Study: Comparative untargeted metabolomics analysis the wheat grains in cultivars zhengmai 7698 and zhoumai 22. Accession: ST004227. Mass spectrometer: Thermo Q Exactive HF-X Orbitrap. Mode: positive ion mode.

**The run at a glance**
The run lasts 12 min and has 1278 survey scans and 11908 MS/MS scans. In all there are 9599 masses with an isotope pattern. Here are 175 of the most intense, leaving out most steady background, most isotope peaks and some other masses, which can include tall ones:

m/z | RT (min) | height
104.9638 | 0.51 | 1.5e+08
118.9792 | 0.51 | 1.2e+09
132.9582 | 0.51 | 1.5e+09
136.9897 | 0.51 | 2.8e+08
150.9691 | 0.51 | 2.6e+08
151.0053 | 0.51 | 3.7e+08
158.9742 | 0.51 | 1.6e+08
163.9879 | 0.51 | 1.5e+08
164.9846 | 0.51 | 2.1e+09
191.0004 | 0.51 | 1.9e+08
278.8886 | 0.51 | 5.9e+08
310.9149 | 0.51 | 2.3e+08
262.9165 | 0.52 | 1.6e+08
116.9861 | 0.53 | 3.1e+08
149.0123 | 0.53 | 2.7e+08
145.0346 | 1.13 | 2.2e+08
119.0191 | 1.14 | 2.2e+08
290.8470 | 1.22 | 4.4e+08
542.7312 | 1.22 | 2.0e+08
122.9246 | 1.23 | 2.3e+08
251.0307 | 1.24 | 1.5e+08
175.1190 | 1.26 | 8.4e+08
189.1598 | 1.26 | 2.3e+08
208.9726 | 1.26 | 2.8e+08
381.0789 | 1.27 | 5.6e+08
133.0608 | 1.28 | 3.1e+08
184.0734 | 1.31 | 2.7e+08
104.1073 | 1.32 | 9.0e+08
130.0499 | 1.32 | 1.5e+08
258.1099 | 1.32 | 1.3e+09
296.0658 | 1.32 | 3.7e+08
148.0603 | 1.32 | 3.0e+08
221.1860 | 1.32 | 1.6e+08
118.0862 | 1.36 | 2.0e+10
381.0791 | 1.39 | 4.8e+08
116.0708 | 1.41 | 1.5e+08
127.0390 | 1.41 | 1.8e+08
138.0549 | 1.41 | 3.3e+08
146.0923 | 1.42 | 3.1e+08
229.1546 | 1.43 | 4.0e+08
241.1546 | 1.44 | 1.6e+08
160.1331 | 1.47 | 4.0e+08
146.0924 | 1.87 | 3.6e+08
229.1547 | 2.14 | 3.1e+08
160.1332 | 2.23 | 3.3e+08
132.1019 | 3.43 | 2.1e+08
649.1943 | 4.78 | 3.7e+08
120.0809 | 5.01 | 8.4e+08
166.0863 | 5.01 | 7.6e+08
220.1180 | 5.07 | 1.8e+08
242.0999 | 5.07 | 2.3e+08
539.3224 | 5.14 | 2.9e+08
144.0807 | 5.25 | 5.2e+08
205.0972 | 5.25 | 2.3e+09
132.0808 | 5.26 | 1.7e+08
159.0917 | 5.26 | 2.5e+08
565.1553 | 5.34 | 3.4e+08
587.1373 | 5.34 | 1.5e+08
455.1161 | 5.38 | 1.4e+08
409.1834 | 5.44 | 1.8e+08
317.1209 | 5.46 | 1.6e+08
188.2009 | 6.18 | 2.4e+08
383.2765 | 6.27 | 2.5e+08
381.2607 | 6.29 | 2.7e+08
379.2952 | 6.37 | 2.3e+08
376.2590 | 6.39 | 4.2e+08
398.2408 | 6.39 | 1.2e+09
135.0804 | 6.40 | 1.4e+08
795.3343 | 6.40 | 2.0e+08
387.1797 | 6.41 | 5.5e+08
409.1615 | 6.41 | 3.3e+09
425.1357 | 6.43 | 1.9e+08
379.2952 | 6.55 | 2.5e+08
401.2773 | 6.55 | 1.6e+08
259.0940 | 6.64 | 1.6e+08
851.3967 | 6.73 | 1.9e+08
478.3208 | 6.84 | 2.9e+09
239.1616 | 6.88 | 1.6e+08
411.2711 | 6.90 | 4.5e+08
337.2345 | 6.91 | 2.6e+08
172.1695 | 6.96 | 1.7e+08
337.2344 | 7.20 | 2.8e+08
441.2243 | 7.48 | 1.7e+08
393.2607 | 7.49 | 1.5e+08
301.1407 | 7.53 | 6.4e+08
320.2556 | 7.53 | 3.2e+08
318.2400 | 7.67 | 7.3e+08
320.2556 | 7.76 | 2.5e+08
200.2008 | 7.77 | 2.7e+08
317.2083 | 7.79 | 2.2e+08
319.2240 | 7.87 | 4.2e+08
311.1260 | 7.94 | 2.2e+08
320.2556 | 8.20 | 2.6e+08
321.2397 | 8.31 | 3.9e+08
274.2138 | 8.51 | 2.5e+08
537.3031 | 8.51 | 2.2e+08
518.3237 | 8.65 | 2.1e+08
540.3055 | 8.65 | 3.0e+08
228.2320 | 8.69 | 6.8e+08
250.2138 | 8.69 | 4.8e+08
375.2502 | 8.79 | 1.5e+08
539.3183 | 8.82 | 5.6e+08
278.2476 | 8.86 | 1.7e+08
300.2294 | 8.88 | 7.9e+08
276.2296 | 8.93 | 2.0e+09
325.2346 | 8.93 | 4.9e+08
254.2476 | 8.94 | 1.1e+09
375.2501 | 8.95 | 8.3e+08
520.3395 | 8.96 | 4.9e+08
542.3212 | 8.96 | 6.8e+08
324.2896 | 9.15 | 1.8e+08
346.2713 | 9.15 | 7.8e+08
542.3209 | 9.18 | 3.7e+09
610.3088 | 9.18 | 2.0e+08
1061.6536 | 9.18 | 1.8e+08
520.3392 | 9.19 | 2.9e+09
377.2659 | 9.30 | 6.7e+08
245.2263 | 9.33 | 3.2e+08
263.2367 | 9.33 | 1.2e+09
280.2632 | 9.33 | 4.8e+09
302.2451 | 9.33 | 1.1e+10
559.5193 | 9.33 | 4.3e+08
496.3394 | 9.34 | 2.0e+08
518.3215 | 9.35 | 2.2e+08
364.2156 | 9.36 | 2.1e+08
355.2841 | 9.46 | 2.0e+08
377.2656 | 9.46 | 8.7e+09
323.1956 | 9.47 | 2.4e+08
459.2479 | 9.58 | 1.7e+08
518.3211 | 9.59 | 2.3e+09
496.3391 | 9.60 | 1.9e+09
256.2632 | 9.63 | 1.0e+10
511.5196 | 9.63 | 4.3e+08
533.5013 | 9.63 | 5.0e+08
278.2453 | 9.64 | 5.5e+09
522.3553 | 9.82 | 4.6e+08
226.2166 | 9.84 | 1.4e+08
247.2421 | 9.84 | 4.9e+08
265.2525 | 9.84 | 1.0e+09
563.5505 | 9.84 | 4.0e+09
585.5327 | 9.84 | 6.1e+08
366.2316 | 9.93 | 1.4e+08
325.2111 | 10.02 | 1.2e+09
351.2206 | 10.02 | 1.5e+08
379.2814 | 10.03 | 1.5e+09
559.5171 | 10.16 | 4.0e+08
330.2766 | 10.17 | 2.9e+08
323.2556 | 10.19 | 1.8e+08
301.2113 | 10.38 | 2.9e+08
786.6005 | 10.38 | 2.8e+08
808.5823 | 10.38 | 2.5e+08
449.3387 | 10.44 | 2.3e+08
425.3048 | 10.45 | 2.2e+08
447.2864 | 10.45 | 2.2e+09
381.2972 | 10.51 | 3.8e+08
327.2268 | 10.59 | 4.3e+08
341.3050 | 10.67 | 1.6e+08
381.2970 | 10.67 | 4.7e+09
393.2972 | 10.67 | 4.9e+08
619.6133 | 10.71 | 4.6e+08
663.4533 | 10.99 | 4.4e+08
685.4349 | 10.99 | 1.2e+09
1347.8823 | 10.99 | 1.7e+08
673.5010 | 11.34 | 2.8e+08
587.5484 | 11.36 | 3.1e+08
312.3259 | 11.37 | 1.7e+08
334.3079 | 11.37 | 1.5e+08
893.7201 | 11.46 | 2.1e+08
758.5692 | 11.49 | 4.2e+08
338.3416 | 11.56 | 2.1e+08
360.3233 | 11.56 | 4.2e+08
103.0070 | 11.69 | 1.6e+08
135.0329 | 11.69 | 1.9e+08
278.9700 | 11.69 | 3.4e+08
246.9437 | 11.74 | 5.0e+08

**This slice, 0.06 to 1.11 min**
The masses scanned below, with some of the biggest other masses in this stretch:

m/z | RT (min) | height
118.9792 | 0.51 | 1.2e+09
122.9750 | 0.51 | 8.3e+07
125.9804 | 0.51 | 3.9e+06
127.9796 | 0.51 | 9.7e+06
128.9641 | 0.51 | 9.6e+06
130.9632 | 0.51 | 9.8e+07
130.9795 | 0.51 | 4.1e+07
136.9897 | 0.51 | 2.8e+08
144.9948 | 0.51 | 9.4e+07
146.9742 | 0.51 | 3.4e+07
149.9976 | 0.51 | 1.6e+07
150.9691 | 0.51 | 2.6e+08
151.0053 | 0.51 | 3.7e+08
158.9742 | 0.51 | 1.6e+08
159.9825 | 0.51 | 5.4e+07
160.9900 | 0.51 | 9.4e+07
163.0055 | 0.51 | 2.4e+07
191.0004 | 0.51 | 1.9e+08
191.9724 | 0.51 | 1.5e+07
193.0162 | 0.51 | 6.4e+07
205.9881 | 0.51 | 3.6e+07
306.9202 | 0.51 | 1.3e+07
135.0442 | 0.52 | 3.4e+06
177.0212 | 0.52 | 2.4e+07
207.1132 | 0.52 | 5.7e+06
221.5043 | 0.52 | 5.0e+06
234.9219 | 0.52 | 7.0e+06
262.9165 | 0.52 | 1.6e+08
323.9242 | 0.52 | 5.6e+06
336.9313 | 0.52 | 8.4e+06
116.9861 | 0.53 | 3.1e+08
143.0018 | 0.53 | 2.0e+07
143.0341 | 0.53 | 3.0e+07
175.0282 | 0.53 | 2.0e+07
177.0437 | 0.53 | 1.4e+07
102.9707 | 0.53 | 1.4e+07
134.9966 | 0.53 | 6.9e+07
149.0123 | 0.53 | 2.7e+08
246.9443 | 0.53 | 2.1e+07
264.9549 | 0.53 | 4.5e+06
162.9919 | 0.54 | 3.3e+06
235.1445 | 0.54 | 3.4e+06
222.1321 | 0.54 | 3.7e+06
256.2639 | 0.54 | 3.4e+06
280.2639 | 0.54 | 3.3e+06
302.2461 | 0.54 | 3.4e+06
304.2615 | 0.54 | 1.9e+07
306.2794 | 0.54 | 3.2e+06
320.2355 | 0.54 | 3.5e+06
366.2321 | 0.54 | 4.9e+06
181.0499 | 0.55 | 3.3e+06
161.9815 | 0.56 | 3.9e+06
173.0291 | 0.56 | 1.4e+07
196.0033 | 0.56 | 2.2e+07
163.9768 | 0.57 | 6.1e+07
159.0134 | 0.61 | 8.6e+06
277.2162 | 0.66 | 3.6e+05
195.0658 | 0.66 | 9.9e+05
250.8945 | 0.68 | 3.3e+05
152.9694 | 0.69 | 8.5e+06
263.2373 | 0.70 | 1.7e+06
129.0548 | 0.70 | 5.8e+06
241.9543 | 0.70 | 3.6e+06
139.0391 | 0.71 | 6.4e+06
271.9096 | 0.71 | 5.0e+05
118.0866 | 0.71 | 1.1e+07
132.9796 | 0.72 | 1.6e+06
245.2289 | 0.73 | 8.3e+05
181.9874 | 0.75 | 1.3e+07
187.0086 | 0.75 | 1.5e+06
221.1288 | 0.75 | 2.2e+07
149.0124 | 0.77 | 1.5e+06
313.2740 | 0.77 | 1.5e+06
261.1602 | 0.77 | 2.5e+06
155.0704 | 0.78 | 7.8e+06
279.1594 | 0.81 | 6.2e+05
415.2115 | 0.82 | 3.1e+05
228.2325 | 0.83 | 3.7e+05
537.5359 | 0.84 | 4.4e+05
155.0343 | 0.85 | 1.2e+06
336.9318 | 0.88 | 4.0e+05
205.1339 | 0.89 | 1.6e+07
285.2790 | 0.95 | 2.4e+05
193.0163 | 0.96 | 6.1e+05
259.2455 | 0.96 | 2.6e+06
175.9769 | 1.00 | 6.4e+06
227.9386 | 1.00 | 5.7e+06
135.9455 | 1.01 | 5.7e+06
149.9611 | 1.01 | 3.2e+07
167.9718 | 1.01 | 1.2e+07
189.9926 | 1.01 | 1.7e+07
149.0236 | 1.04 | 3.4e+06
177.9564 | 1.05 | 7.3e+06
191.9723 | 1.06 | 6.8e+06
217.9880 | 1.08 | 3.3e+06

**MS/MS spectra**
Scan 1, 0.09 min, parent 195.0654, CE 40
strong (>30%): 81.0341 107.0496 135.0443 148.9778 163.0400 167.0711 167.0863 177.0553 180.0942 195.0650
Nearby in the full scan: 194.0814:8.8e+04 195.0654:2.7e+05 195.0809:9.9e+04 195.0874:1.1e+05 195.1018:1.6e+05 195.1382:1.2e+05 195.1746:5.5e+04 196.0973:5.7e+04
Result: Ion formula C10H11O4+; adduct and structure open. The spectrum may be mixed.
Peak formulas, by exact mass:
- 81.0341 = C5H5O+
- 107.0496 = C7H7O+ (loss of C3H4O3)
- 135.0443 = C8H7O2+ (loss of C2H4O2)
- 163.0400 = C9H7O3+ (loss of CH4O)
- 167.0711 = C9H11O3+ (loss of CO)
- 177.0553 = C10H9O3+ (loss of H2O)
- 195.0650 = precursor
Candidates for C10H10O4 [M+H]+, with the chance of each:
- Methyl 2,5-dihydroxycinnamate, COC(=O)C=Cc1cc(O)ccc1O, p=34%
- none of these, p=66%

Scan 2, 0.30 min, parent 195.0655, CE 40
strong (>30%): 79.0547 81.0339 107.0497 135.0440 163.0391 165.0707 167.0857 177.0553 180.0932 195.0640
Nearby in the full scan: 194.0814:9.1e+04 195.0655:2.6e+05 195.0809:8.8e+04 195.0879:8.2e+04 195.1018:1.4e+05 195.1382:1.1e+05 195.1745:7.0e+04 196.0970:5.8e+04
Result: Ion formula C10H11O4+; adduct and structure open.
Peak formulas, by exact mass:
- 79.0547 = C6H7+
- 81.0339 = C5H5O+
- 107.0497 = C7H7O+ (loss of C3H4O3)
- 135.0440 = C8H7O2+ (loss of C2H4O2)
- 163.0391 = C9H7O3+ (loss of CH4O)
- 177.0553 = C10H9O3+ (loss of H2O)
- 195.0640 = precursor
Candidates for C10H10O4 [M+H]+, with the chance of each:
- Methyl 2,5-dihydroxycinnamate, COC(=O)C=Cc1cc(O)ccc1O, p=13%
- methyl 2-hydroxy-2,3-dihydro-1-benzofuran-4-carboxylate, COC(=O)c1cccc2c1CC(O)O2, p=4%
- CC=CC12OC1C(=O)C(OC)=CC2=O, p=3%
- none of these, p=80%

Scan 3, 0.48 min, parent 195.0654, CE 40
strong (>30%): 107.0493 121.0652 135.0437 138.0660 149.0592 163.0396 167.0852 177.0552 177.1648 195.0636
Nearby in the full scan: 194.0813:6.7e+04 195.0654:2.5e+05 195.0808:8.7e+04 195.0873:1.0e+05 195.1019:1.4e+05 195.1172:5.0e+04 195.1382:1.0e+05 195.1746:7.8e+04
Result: Ion formula C10H11O4+; adduct and structure open.
Peak formulas, by exact mass:
- 107.0493 = C7H7O+ (loss of C3H4O3)
- 121.0652 = C8H9O+ (loss of C2H2O3)
- 135.0437 = C8H7O2+ (loss of C2H4O2)
- 149.0592 = C9H9O2+ (loss of CH2O2)
- 163.0396 = C9H7O3+ (loss of CH4O)
- 177.0552 = C10H9O3+ (loss of H2O)
- 195.0636 = precursor
Candidates for C10H10O4 [M+H]+, with the chance of each:
- 9-methoxy-1-oxaspiro[4.5]deca-7,9-diene-2,6-dione, COC1=CC2(CCC(=O)O2)C(=O)C=C1, p=13%
- 6-methoxy-1-oxaspiro[4.5]deca-6,9-diene-2,8-dione, COC1=CC(=O)C=CC12CCC(=O)O2, p=5%
- 3,3a,5,6,7,8b-hexahydrofuro[3,2-b][1]benzofuran-2,8-dione, O=C1CC2OC3=C(C(=O)CCC3)C2O1, p=5%
- 3-(2,3-dihydroxy-5-methoxyphenyl)prop-2-enal, COc1cc(O)c(O)c(C=CC=O)c1, p=4%
- none of these, p=73%

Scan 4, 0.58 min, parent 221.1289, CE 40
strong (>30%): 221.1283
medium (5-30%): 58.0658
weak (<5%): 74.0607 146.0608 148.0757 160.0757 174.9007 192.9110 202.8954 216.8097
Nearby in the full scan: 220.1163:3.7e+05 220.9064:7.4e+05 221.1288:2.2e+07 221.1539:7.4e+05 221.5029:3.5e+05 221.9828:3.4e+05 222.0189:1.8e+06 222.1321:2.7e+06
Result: Tentatively O=c1cccc2n1CC1CC2CN(CO)C1 or a related isomer (C12H16N2O2, [M+H]+).
Peak formulas, by exact mass:
- 58.0658 = C3H8N+
- 74.0607 = C3H8NO+
- 148.0757 = C9H10NO+ (loss of C3H7NO)
- 160.0757 = C10H10NO+ (loss of C2H7NO)
- 221.1283 = precursor
Candidates for C12H16N2O2 [M+H]+, with the chance of each:
- O=c1cccc2n1CC1CC2CN(CO)C1, p=39%
- CN1CC2CC(C1)C(O)n1c2cccc1=O, p=6%
- none of these, p=55%

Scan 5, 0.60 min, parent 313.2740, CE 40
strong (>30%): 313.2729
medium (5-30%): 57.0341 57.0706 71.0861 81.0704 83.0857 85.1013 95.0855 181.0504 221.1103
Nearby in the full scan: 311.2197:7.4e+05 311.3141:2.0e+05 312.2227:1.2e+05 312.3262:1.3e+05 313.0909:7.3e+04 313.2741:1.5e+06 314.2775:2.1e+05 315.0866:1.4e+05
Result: Likely the lipid MG 16:0 (C19H38O4, [M+H-H2O]+).
Peak formulas, by exact mass:
- 57.0341 = C3H5O+
- 57.0706 = C4H9+
- 71.0861 = C5H11+
- 81.0704 = C6H9+
- 83.0857 = C6H11+
- 85.1013 = C6H13+
- 95.0855 = C7H11+
- 313.2729 = precursor

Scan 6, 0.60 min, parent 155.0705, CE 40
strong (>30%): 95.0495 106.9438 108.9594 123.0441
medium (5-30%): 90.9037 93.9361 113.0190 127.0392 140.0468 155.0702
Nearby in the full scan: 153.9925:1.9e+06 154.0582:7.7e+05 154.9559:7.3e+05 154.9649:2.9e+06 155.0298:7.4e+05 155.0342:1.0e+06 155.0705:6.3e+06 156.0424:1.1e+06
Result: Ion formula C8H11O3+; adduct and structure open. May be an in-source fragment.
Peak formulas, by exact mass:
- 95.0495 = C6H7O+ (loss of C2H4O2)
- 123.0441 = C7H7O2+ (loss of CH4O)
- 127.0392 = C6H7O3+ (loss of C2H4)
- 140.0468 = C7H8O3+•
- 155.0702 = precursor

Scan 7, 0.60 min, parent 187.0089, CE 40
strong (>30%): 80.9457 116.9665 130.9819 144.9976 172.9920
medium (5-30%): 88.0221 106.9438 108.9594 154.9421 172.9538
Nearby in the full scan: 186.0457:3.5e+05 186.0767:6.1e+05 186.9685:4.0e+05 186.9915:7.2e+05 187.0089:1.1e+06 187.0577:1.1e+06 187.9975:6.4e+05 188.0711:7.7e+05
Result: Precursor loses C2H2O to 144.9976. The spectrum may be mixed.

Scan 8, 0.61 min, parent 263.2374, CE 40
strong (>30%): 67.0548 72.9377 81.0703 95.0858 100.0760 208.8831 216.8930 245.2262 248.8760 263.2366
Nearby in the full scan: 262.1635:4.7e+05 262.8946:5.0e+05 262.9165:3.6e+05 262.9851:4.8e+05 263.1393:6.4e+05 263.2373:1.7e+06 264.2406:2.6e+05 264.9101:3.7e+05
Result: Best ion formula, uncertain: C18H31O+. The spectrum may be mixed.

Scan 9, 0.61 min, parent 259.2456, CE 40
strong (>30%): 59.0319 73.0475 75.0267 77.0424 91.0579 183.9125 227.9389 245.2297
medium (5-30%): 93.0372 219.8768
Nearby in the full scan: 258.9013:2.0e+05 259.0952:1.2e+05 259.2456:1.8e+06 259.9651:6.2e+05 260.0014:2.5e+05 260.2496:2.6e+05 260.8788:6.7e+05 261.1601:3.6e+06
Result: No annotation.

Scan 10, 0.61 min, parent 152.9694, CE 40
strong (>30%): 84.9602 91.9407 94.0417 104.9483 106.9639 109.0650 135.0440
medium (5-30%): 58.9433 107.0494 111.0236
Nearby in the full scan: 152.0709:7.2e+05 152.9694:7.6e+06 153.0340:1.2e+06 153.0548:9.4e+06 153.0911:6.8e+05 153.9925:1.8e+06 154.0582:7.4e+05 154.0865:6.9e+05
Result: Likely inorganic or metal-containing ion. The spectrum may be mixed.

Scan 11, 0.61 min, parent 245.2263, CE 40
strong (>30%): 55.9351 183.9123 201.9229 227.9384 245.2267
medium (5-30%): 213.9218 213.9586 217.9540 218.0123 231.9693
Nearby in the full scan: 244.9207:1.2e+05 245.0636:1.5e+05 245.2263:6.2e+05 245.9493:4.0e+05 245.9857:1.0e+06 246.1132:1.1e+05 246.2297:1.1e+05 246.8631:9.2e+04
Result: Best ion formula, uncertain: C18H29+. This ion alone may not settle the call. Some main peaks are unassigned, so the spectrum may be mixed. The spectrum may be mixed.

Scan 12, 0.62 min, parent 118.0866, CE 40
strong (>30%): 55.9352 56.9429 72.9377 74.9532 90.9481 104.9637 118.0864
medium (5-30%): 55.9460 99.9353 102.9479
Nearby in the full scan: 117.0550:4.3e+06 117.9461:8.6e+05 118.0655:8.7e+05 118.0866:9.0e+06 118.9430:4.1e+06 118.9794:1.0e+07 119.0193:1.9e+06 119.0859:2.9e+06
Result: Likely inorganic or metal-containing ion. A better scan would help confirm this.

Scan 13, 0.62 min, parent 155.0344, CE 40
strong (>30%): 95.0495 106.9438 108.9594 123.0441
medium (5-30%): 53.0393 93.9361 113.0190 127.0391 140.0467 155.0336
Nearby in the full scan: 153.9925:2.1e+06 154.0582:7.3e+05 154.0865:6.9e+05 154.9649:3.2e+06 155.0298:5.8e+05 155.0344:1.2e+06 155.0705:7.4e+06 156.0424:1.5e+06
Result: Likely formula C7H6O4 ([M+H]+, ion C7H7O4+). The spectrum may be mixed.

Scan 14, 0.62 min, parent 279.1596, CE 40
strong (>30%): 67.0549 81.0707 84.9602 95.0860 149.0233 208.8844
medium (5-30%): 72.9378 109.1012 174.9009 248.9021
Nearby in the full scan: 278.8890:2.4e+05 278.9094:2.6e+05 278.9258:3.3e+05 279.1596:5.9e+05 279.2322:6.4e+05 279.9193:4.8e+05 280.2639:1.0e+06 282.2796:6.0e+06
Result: Best ion formula, uncertain: C16H23O4+. The spectrum may be mixed.

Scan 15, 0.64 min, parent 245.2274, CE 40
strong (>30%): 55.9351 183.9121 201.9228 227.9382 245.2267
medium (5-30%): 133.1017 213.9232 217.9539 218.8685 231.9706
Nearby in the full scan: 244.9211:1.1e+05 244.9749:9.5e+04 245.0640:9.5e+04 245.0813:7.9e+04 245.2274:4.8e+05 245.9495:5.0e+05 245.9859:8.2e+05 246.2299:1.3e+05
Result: Low-mass fragments fit 133.1017 C10H13+. The spectrum may be mixed.

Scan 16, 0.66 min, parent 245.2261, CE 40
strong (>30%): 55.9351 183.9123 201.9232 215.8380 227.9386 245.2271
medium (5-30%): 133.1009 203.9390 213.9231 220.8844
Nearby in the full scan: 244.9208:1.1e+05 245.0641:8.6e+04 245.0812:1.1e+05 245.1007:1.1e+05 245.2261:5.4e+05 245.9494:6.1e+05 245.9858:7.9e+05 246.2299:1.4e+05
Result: Best ion formula, uncertain: C18H29+. This ion alone may not settle the call. Some main peaks are unassigned, so the spectrum may be mixed. The spectrum may be mixed.

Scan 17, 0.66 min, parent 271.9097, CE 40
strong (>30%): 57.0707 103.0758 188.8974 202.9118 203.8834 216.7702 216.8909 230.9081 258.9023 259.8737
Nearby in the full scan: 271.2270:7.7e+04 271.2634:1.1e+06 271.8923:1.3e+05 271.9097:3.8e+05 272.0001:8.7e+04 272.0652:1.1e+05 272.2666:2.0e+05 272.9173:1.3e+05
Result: Likely inorganic or metal-containing ion. The spectrum may be mixed.

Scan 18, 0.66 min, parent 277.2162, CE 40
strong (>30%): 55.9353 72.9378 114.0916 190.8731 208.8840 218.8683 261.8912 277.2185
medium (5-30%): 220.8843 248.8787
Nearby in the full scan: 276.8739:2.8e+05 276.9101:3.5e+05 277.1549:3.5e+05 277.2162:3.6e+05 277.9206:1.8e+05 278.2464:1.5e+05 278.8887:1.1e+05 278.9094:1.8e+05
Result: Likely inorganic or metal-containing ion. The spectrum may be mixed.

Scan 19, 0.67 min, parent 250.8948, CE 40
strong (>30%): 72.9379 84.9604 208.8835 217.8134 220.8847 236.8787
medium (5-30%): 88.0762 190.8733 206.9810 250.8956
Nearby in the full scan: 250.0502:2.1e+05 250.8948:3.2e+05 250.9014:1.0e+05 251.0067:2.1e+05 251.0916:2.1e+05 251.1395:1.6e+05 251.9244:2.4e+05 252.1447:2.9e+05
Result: Likely inorganic or metal-containing ion. The spectrum may be mixed.

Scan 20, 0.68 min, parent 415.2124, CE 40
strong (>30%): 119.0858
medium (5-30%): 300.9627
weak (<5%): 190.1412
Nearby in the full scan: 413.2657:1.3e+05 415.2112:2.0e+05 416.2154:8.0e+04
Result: Best ion formula, uncertain: C24H31O6+. A better scan would help confirm this.
Peak formulas, by exact mass:
- 119.0858 = C9H11+
Candidates for C24H30O6 [M+H]+, with the chance of each:
- Dimethyldibenzylidene sorbitol, Cc1ccc(C2OC3COC(c4ccc(C)c(C)c4)OC3C(C(O)CO)O2)cc1C, p=29%
- CCc1ccc(C2OC3COC(c4ccc(CC)cc4)OC3C(C(O)CO)O2)cc1, p=4%
- none of these, p=67%

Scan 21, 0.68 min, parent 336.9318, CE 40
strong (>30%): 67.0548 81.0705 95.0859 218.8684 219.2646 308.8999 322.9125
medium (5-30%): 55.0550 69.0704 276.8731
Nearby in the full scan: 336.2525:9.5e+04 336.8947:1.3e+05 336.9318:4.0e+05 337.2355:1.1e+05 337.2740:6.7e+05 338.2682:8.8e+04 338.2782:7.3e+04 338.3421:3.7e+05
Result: Reads as iron adduct ion (Fe2C4H16NO7Cl+). The spectrum may be mixed.

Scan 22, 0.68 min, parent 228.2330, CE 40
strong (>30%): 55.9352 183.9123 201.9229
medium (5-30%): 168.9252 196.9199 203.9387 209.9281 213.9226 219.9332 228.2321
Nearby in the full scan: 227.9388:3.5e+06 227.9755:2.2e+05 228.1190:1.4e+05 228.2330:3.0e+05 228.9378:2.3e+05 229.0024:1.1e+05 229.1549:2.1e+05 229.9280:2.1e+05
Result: Likely inorganic or metal-containing ion. The spectrum may be mixed.

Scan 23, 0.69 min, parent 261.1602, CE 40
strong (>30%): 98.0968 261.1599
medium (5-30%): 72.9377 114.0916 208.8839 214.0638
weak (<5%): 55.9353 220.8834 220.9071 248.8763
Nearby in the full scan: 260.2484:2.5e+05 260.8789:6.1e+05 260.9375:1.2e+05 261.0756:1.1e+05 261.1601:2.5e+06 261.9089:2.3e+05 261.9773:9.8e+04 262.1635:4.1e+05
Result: Likely inorganic or metal-containing ion. A better scan would help confirm this.

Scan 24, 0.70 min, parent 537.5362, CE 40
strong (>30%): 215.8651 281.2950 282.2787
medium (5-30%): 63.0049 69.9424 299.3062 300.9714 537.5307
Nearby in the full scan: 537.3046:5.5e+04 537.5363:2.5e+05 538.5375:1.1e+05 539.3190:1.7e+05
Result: Likely formula C34H68N2O2 ([M+H]+, ion C34H69N2O2+).

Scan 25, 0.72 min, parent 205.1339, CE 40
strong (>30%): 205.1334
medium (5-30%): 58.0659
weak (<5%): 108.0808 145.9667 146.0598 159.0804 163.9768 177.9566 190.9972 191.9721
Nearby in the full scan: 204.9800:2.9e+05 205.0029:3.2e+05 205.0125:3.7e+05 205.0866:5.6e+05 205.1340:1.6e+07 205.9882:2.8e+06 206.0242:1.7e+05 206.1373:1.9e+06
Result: Likely formula C12H16N2O ([M+H]+, ion C12H17N2O+).
Peak formulas, by exact mass:
- 58.0659 = C3H8N+
- 146.0598 = C9H8NO+ (loss of C3H9N)
- 205.1334 = precursor
Candidates for C12H16N2O [M+H]+, with the chance of each:
- N-Methylcytisine, CN1CC2CC(C1)c1cccc(=O)n1C2, p=49%
- none of these, p=51%

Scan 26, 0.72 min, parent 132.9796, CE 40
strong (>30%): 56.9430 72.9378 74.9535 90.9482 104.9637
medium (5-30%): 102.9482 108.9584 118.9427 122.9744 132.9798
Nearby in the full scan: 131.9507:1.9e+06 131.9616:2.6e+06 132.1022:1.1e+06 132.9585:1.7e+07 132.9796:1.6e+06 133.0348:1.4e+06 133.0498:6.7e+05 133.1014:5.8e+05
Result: Likely inorganic or metal-containing ion. The spectrum may be mixed.

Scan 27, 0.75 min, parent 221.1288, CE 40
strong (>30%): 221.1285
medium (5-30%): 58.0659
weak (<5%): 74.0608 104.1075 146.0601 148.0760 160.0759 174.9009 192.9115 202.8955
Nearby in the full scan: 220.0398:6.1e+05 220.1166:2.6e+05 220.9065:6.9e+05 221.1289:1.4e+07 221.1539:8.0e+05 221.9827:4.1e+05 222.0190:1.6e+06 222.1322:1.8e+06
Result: Likely formula C12H16N2O2 ([M+H]+, ion C12H17N2O2+).
Peak formulas, by exact mass:
- 58.0659 = C3H8N+
- 148.0760 = C9H10NO+ (loss of C3H7NO)
- 160.0759 = C10H10NO+ (loss of C2H7NO)
- 221.1285 = precursor
Candidates for C12H16N2O2 [M+H]+, with the chance of each:
- O=c1cccc2n1CC1CC2CN(CO)C1, p=46%
- C[N+]1([O-])CC2CC(C1)c1cccc(=O)n1C2, p=3%
- none of these, p=51%

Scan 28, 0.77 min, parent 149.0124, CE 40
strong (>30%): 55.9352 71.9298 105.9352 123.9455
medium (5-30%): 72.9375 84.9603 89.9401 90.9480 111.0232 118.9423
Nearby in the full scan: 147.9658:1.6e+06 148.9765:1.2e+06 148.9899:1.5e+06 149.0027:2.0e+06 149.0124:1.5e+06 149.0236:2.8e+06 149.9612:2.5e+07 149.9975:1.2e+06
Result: Likely inorganic or metal-containing ion. The spectrum may be mixed.

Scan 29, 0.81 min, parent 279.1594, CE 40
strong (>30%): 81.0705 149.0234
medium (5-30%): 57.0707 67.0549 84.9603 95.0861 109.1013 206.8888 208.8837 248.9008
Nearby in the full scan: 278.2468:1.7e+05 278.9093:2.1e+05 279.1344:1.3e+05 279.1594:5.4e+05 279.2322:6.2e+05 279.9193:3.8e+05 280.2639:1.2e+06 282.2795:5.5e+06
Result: Ion formula C16H23O4+; adduct and structure open. Class: Benzene and substituted derivatives.
Peak formulas, by exact mass:
- 57.0707 = C4H9+
- 67.0549 = C5H7+
- 81.0705 = C6H9+
- 95.0861 = C7H11+
- 109.1013 = C8H13+
- 149.0234 = C8H5O3+
Candidates for C16H22O4 [M+H]+, with the chance of each:
- Dibutyl phthalate, CCCCOC(=O)c1ccccc1C(=O)OCCCC, p=7%
- Diisobutyl phthalate, CC(C)COC(=O)c1ccccc1C(=O)OCC(C)C, p=5%
- Octyl hydrogen phthalate, CCCCCCCCOC(=O)c1ccccc1C(=O)O, p=4%
- none of these, p=84%

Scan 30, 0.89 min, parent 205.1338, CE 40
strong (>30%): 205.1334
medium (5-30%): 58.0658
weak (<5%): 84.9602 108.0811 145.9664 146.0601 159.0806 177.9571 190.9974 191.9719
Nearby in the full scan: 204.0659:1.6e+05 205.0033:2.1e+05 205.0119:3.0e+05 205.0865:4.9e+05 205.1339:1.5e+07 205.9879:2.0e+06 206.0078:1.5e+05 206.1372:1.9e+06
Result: Likely formula C12H16N2O ([M+H]+, ion C12H17N2O+).
Peak formulas, by exact mass:
- 58.0658 = C3H8N+
- 146.0601 = C9H8NO+ (loss of C3H9N)
- 205.1334 = precursor
Candidates for C12H16N2O [M+H]+, with the chance of each:
- N-Methylcytisine, CN1CC2CC(C1)c1cccc(=O)n1C2, p=49%
- none of these, p=51%

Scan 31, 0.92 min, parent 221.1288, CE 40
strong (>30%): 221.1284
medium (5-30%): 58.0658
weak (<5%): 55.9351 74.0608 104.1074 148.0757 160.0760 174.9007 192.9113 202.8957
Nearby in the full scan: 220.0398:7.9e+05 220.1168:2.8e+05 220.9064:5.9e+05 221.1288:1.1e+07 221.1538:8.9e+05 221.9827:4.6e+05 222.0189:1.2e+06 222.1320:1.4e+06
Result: Likely formula C12H16N2O2 ([M+H]+, ion C12H17N2O2+).
Peak formulas, by exact mass:
- 58.0658 = C3H8N+
- 74.0608 = C3H8NO+
- 148.0757 = C9H10NO+ (loss of C3H7NO)
- 160.0760 = C10H10NO+ (loss of C2H7NO)
- 221.1284 = precursor
Candidates for C12H16N2O2 [M+H]+, with the chance of each:
- O=c1cccc2n1CC1CC2CN(CO)C1, p=46%
- C[N+]1([O-])CC2CC(C1)c1cccc(=O)n1C2, p=3%
- none of these, p=51%

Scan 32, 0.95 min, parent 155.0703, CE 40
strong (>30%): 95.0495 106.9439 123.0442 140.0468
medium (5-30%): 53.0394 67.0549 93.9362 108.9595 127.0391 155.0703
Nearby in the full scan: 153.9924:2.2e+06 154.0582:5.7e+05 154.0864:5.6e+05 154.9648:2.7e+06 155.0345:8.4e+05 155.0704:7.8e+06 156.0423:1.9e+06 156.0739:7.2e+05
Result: Ion formula C8H11O3+; adduct and structure open. May be an in-source fragment.
Peak formulas, by exact mass:
- 53.0394 = C4H5+
- 67.0549 = C5H7+ (loss of C3H4O3)
- 95.0495 = C6H7O+ (loss of C2H4O2)
- 123.0442 = C7H7O2+ (loss of CH4O)
- 127.0391 = C6H7O3+ (loss of C2H4)
- 140.0468 = C7H8O3+•
- 155.0703 = precursor

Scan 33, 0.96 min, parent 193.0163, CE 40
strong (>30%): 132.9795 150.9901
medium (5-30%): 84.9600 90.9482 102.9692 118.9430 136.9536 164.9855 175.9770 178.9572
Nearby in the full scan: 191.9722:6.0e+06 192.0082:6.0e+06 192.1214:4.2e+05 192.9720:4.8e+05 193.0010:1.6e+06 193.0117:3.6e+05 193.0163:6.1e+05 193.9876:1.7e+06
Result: Likely inorganic or metal-containing ion. The spectrum may be mixed.

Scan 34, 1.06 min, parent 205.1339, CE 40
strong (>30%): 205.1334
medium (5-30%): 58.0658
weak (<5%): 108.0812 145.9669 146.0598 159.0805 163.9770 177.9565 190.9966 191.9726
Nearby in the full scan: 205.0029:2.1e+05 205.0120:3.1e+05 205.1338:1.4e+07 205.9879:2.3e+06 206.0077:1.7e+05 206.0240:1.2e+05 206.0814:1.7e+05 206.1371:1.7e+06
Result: Likely formula C12H16N2O ([M+H]+, ion C12H17N2O+).
Peak formulas, by exact mass:
- 58.0658 = C3H8N+
- 146.0598 = C9H8NO+ (loss of C3H9N)
- 205.1334 = precursor
Candidates for C12H16N2O [M+H]+, with the chance of each:
- N-Methylcytisine, CN1CC2CC(C1)c1cccc(=O)n1C2, p=49%
- none of these, p=51%

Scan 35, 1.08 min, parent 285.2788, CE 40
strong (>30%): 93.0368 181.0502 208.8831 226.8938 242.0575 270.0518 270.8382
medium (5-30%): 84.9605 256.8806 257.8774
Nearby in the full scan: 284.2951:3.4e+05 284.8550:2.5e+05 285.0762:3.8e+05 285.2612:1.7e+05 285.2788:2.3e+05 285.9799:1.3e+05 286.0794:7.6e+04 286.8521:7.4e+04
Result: No annotation. The spectrum may be mixed.

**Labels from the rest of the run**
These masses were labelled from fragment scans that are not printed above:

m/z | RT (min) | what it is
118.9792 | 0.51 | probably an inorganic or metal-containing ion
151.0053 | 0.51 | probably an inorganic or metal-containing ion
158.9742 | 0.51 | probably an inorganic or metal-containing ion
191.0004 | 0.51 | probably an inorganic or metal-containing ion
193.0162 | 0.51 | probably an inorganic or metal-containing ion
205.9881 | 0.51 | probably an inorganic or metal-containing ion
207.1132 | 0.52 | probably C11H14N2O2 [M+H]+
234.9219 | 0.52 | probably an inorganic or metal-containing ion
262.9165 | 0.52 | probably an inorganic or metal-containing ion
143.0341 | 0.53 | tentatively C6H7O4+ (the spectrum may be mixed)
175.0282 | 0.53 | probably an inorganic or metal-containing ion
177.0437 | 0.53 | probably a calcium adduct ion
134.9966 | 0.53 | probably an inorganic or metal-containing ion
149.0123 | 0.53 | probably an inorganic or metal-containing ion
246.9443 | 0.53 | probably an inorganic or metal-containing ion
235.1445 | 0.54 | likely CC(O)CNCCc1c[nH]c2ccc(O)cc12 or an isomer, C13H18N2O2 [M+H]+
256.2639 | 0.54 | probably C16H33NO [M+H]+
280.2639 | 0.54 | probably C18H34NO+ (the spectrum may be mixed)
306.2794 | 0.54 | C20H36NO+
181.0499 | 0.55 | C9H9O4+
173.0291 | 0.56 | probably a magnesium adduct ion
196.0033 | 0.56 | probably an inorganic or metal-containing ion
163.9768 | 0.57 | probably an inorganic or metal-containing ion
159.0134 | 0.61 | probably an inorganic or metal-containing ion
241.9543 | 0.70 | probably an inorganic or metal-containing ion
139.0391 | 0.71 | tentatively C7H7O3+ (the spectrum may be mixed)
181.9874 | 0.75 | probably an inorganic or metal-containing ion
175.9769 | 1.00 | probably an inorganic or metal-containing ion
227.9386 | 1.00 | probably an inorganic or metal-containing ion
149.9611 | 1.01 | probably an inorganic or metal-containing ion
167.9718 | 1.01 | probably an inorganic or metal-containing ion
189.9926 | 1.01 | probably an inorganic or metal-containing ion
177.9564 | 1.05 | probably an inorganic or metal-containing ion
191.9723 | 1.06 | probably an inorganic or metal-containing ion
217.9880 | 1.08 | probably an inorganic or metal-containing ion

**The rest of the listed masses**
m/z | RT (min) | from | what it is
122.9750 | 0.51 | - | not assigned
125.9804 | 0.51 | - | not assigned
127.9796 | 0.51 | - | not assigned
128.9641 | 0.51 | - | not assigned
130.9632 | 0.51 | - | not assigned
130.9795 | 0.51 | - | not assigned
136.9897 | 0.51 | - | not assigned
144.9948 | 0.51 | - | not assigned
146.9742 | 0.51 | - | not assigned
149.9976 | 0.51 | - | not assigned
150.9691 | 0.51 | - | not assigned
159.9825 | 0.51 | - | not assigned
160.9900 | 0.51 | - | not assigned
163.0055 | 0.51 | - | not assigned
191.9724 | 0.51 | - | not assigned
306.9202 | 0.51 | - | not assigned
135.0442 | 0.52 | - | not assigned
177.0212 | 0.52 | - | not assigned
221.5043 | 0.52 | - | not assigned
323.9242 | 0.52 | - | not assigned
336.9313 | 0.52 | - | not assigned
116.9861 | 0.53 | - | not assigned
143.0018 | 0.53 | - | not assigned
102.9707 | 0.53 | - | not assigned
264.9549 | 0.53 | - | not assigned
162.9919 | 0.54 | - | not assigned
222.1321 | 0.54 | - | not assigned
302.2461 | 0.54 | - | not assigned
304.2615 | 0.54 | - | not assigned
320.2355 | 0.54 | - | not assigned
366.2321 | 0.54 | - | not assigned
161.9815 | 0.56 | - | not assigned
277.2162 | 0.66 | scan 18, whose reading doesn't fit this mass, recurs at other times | not assigned (perhaps background, or a peak's tail)
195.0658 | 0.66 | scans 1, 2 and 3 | C10H11O4+ (the spectrum may be mixed)
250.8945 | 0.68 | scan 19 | probably an inorganic or metal-containing ion
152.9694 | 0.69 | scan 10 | probably an inorganic or metal-containing ion
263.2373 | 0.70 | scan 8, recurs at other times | tentatively C18H31O+ (the spectrum may be mixed) (perhaps background, or a peak's tail)
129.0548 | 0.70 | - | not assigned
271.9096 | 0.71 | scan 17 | probably an inorganic or metal-containing ion
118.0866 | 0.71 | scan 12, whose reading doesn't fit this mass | not assigned
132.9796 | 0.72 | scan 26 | probably an inorganic or metal-containing ion
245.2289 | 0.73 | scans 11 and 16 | tentatively C18H29+ (the spectrum may be mixed)
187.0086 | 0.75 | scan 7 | not assigned
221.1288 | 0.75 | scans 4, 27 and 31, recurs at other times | tentatively O=c1cccc2n1CC1CC2CN(CO)C1 or an isomer, C12H16N2O2 [M+H]+ (perhaps background, or a peak's tail)
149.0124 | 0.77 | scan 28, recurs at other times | probably an inorganic or metal-containing ion (perhaps background, or a peak's tail)
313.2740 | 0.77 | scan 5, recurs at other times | likely MG 16:0, C19H38O4 [M+H-H2O]+ (perhaps background, or a peak's tail)
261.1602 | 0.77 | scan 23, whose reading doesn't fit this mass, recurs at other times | not assigned (perhaps background, or a peak's tail)
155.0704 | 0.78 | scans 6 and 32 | C8H11O3+
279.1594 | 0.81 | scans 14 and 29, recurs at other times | tentatively C16H23O4+ (the spectrum may be mixed) (perhaps background, or a peak's tail)
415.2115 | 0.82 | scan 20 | tentatively C24H31O6+
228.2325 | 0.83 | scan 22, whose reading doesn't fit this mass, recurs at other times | not assigned (perhaps background, or a peak's tail)
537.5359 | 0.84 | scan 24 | probably C34H68N2O2 [M+H]+
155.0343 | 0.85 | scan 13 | probably C7H6O4 [M+H]+ (the spectrum may be mixed)
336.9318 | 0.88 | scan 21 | probably an iron adduct ion
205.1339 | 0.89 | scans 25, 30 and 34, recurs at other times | probably C12H16N2O [M+H]+ (perhaps background, or a peak's tail)
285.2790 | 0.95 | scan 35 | not assigned
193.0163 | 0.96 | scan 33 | probably an inorganic or metal-containing ion
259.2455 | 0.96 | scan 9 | not assigned
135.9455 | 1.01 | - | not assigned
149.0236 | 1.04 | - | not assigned